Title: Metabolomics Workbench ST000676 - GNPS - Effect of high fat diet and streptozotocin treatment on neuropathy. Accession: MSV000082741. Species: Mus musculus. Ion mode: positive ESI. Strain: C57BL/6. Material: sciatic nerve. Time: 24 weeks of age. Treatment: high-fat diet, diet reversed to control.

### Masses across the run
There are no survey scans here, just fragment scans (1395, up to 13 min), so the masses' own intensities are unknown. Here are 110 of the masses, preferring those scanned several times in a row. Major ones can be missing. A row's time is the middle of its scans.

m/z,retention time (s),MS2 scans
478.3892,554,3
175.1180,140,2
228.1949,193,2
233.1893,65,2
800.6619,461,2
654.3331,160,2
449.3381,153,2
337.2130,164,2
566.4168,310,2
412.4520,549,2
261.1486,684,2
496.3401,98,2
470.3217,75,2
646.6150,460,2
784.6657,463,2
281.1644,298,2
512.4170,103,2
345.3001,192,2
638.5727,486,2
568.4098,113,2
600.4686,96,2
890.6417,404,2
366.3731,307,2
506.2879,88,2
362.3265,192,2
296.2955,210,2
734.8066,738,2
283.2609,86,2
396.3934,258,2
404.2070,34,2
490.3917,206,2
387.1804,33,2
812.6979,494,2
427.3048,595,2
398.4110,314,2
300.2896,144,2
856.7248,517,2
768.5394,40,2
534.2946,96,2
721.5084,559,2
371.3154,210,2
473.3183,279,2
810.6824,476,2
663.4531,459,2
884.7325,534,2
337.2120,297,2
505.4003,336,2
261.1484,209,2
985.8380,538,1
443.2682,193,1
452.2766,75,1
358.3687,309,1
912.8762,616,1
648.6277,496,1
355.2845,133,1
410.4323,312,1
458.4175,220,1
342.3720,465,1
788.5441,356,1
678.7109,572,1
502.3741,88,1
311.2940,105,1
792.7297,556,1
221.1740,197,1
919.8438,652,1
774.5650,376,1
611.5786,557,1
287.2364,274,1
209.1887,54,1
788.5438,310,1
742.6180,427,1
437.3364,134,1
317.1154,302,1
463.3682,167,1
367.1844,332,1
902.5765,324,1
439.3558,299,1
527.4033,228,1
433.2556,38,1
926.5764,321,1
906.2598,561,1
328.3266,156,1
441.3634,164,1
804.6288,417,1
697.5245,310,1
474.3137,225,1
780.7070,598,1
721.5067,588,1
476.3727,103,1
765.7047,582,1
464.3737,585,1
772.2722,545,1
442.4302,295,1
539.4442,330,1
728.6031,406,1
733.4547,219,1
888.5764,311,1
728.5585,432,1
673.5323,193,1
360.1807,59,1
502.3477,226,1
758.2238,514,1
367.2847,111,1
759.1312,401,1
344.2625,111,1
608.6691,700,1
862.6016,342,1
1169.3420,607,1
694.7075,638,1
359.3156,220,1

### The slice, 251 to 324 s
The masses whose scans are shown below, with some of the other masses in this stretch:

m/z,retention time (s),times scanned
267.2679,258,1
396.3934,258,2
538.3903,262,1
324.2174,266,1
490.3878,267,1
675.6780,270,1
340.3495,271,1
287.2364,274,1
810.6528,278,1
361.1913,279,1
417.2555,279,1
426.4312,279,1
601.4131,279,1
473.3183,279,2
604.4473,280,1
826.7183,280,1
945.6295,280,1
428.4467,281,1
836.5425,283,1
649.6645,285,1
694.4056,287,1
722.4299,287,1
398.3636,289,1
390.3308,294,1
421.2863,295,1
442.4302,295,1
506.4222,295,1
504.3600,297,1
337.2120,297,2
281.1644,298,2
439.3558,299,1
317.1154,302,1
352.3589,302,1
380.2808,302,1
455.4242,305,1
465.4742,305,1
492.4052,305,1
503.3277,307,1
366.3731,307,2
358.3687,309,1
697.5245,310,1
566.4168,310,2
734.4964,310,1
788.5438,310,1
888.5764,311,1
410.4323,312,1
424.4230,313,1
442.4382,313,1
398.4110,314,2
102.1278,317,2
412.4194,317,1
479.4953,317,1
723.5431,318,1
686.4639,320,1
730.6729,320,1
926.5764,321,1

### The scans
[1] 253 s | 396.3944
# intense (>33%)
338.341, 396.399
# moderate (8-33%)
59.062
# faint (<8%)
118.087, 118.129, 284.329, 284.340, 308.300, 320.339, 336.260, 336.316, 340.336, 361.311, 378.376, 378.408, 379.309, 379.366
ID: Formula candidates: C24H50N3O+, score 0.69. Top candidate: [M+H]+ of C24H49N3O. Assuming C24H50N3O+: assigned product ions: 379.366 C24H47N2O+, 338.341 C22H44NO+, 284.329 C19H42N+.

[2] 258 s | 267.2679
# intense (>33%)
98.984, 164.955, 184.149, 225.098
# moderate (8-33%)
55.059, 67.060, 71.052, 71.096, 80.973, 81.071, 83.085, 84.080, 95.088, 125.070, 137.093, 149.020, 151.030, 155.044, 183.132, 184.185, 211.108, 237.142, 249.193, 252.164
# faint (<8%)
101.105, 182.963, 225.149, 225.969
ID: By mass alone: 83.085 C6H11+.

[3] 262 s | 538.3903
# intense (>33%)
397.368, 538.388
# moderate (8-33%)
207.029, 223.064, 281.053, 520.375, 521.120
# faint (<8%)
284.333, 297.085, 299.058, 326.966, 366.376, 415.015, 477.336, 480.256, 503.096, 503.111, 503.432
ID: A weak lead: LPE 22:0, C27H56NO7P, [M+H]+.

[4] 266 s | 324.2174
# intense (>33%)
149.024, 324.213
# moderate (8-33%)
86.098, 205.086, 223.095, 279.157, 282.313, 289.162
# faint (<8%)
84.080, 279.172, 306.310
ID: Ion formula C18H30NO4+; adduct and structure open. Confidence 0.91. Class: Benzene and substituted derivatives.
Assigned peaks: 324.213: C18H30NO4+ precursor; 279.157: C16H23O4+ loss of C2H7N; 223.095: C12H15O4+; 149.024: C8H5O3+; 84.080: C5H10N+
Candidates for C18H26O4 [M+NH4]+, with the chance of each: 9% Dipentyl phthalate, CCCCCOC(=O)c1ccccc1C(=O)OCCCCC; 5% 1-O-butyl 4-O-hexyl benzene-1,4-dicarboxylate, CCCCCCOC(=O)c1ccc(C(=O)OCCCC)cc1; 86% other

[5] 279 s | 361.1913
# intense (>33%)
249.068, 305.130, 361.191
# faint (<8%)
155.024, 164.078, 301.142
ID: Ion C21H30O3P+, likely [M+H]+ of C21H29O3P; structure open. Confidence 0.96. Class: Benzene and substituted derivatives.
Assigned peaks: 361.191: C21H30O3P+ precursor; 305.130: C17H22O3P+ loss of C4H8; 249.068: C13H14O3P+

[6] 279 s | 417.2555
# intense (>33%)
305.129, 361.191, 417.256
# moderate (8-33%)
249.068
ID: Ion C25H38O3P+, likely [M+H]+ of C25H37O3P; structure open. Confidence 0.90. Class: Benzene and substituted derivatives.
Assigned peaks: 417.256: C25H38O3P+ precursor; 361.191: C21H30O3P+ loss of C4H8; 305.129: C17H22O3P+; 249.068: C13H14O3P+
Candidates for C25H37O3P [M+H]+, with the chance of each: 8% CC(C)(C)c1ccc(OP(C)(=O)Oc2ccc(C(C)(C)C)cc2C(C)(C)C)cc1 (in silico); 5% Cc1ccc(OP(O)Oc2ccc(C(C)(C)C)cc2C(C)(C)C)c(C(C)(C)C)c1; 4% Cc1cc(C(C)(C)C)ccc1OP(O)Oc1ccc(C(C)(C)C)cc1C(C)(C)C; 83% other

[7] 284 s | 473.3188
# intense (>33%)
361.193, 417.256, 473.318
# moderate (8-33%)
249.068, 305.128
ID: Tentative composition C29H46O3P+. Confidence 0.72. Class: Benzene and substituted derivatives.
Assigned peaks: 473.318: C29H46O3P+ precursor; 417.256: C25H38O3P+ loss of C4H8; 361.193: C21H30O3P+; 305.128: C17H22O3P+; 249.068: C13H14O3P+

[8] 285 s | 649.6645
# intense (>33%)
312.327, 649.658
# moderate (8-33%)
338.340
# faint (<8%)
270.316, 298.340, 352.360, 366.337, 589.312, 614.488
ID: Ion formula C42H85N2O2+; adduct and structure open. Confidence 0.98. Class: Fatty Acyls.
Assigned peaks: 649.658: C42H85N2O2+ precursor; 352.360: C23H46NO+; 338.340: C22H44NO+; 312.327: C20H42NO+; 270.316: C18H40N+

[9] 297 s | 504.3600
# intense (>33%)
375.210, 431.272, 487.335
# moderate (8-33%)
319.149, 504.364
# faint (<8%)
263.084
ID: Ion formula C30H51NO3P+; adduct and structure open. Another ion of the same compound would help confirm this. Confidence 0.95.
Assigned peaks: 504.364: C30H51NO3P+ precursor; 487.335: C30H48O3P+ loss of NH3; 431.272: C26H40O3P+ loss of C4H11N; 375.210: C22H32O3P+

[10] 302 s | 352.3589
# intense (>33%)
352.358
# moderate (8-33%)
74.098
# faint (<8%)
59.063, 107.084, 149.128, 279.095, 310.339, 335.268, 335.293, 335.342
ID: Tentative composition C23H46NO+. A better scan would help confirm this.

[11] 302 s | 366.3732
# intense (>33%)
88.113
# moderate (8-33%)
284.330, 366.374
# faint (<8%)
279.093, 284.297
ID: [M+H]+ of C24H47NO; a weak lead is N-pentylnonadec-9-enamide, CCCCCCCCCC=CCCCCCCCC(=O)NCCCCC or something close to it. A better scan would help confirm this. Confidence 0.50.
Assigned peaks: 366.374: C24H48NO+ precursor; 284.330: C19H42N+ loss of C5H6O; 88.113: C5H14N+
Candidates for C24H47NO [M+H]+, with the chance of each: 14% N-pentylnonadec-9-enamide, CCCCCCCCCC=CCCCCCCCC(=O)NCCCCC; 86% other

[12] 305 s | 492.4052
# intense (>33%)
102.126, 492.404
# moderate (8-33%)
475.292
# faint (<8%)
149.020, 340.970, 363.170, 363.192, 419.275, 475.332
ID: Tentative composition C30H54NO4+. A better scan would help confirm this.

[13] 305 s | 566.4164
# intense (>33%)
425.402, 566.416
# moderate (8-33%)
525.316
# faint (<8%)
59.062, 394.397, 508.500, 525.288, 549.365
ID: LPE 24:0, C29H60NO7P, [M+H]+; lysophosphatidylethanolamine by its class-specific fragments.
Assigned peaks: 566.416: C29H61NO7P+ precursor; 425.402: C27H53O3+

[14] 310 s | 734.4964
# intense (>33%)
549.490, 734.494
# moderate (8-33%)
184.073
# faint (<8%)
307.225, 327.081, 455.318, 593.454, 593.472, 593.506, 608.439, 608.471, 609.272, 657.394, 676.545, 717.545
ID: Ion formula C38H73NO10P+; adduct and structure open. Confidence 1.00. Class: Glycerophospholipids.
Assigned peaks: 734.494: C38H73NO10P+ precursor; 593.472: C36H66O4P+; 549.490: C35H65O4+; 184.073: C5H15NO4P+

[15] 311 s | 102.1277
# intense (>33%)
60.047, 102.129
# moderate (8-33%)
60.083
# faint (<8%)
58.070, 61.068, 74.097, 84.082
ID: Tentative composition C6H16N+.

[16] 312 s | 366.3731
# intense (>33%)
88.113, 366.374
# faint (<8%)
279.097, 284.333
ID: [M+H]+ of C24H47NO; a weak lead is N-pentylnonadec-9-enamide, CCCCCCCCCC=CCCCCCCCC(=O)NCCCCC or something close to it. A better scan would help confirm this. Confidence 0.51.
Assigned peaks: 366.374: C24H48NO+ precursor; 88.113: C5H14N+
Candidates for C24H47NO [M+H]+, with the chance of each: 14% N-pentylnonadec-9-enamide, CCCCCCCCCC=CCCCCCCCC(=O)NCCCCC; 86% other

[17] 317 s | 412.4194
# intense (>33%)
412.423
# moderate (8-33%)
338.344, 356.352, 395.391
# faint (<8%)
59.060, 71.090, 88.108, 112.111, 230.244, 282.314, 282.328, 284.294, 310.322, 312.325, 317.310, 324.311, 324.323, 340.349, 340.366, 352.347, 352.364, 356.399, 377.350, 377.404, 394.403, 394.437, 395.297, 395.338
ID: Neutral losses: NH3 to 395.391. By mass alone: 112.111 C7H14N+.

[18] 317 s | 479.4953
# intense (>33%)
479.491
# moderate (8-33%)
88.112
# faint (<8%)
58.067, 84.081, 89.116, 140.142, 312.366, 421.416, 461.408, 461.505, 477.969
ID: Tentative composition C31H63N2O+. Confidence 0.62.
Assigned peaks: 479.491: C31H63N2O+ precursor; 421.416: C27H53N2O+ loss of C4H10; 140.142: C9H18N+; 88.112: C5H14N+; 84.081: C5H10N+

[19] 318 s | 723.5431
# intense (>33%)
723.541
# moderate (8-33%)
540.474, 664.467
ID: A weak lead: SM 34:2;O2, C39H77N2O6P, [M+Na]+. Confidence 0.56.
Assigned peaks: 723.541: C39H77N2NaO6P+ precursor; 664.467: C36H68NNaO6P+ loss of C3H9N

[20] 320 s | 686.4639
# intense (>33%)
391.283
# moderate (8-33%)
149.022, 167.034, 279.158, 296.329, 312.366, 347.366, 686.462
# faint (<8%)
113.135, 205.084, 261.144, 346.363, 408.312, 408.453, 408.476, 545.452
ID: Tentative composition C40H64NO8+. Another ion of the same compound would help confirm this. Confidence 0.69.
Assigned peaks: 686.462: C40H64NO8+ precursor; 408.312: C24H42NO4+; 391.283: C24H39O4+; 347.366: C25H47+; 279.158: C16H23O4+; 167.034: C8H7O4+; 149.022: C8H5O3+

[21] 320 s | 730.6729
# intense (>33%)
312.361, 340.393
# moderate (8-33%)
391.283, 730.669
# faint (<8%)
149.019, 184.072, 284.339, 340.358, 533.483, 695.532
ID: Formula candidates: C47H88NO4+, score 0.58. Assuming C47H88NO4+: fragments: 391.283 C24H39O4+, 340.393 C23H50N+, 312.361 C21H46N+.

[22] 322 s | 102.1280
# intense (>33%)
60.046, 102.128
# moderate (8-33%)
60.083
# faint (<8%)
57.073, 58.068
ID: Tentative composition C6H16N+.

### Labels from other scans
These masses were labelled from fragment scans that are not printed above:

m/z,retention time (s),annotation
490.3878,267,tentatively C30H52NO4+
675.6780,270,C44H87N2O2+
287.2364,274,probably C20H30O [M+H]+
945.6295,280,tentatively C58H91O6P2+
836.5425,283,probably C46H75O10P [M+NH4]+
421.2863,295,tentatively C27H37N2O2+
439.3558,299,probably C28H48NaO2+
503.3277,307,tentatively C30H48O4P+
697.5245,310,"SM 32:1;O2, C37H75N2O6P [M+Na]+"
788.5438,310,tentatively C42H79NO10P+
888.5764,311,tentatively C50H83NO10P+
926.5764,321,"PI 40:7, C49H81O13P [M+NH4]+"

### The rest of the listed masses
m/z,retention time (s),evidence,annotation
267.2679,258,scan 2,no label
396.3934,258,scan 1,no label
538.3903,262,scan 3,"tentatively LPE 22:0, C27H56NO7P [M+H]+"
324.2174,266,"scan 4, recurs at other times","C18H30NO4+ (perhaps background, or a peak's tail)"
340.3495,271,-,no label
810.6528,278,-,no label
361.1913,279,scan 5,probably C21H29O3P [M+H]+
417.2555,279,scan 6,probably C25H37O3P [M+H]+
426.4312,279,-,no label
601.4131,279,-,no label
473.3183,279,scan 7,tentatively C29H46O3P+
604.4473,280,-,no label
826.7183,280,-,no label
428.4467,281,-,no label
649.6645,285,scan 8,C42H85N2O2+
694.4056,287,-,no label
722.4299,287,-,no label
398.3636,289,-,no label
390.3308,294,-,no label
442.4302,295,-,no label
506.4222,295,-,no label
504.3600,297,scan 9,probably C30H51NO3P+
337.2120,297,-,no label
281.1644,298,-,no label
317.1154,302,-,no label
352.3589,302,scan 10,tentatively C23H46NO+
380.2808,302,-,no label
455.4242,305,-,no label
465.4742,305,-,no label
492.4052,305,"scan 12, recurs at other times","tentatively C30H54NO4+ (perhaps background, or a peak's tail)"
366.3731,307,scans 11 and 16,"tentatively N-pentylnonadec-9-enamide or an isomer, C24H47NO [M+H]+"
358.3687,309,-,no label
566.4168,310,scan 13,"LPE 24:0, C29H60NO7P [M+H]+"
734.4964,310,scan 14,C38H73NO10P+
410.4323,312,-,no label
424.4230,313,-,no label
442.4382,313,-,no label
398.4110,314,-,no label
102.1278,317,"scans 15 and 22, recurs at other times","tentatively C6H16N+ (perhaps background, or a peak's tail)"
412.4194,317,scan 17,no label
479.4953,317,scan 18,tentatively C31H63N2O+
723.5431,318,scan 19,"tentatively SM 34:2;O2, C39H77N2O6P [M+Na]+"
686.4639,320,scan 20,tentatively C40H64NO8+
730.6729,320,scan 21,no label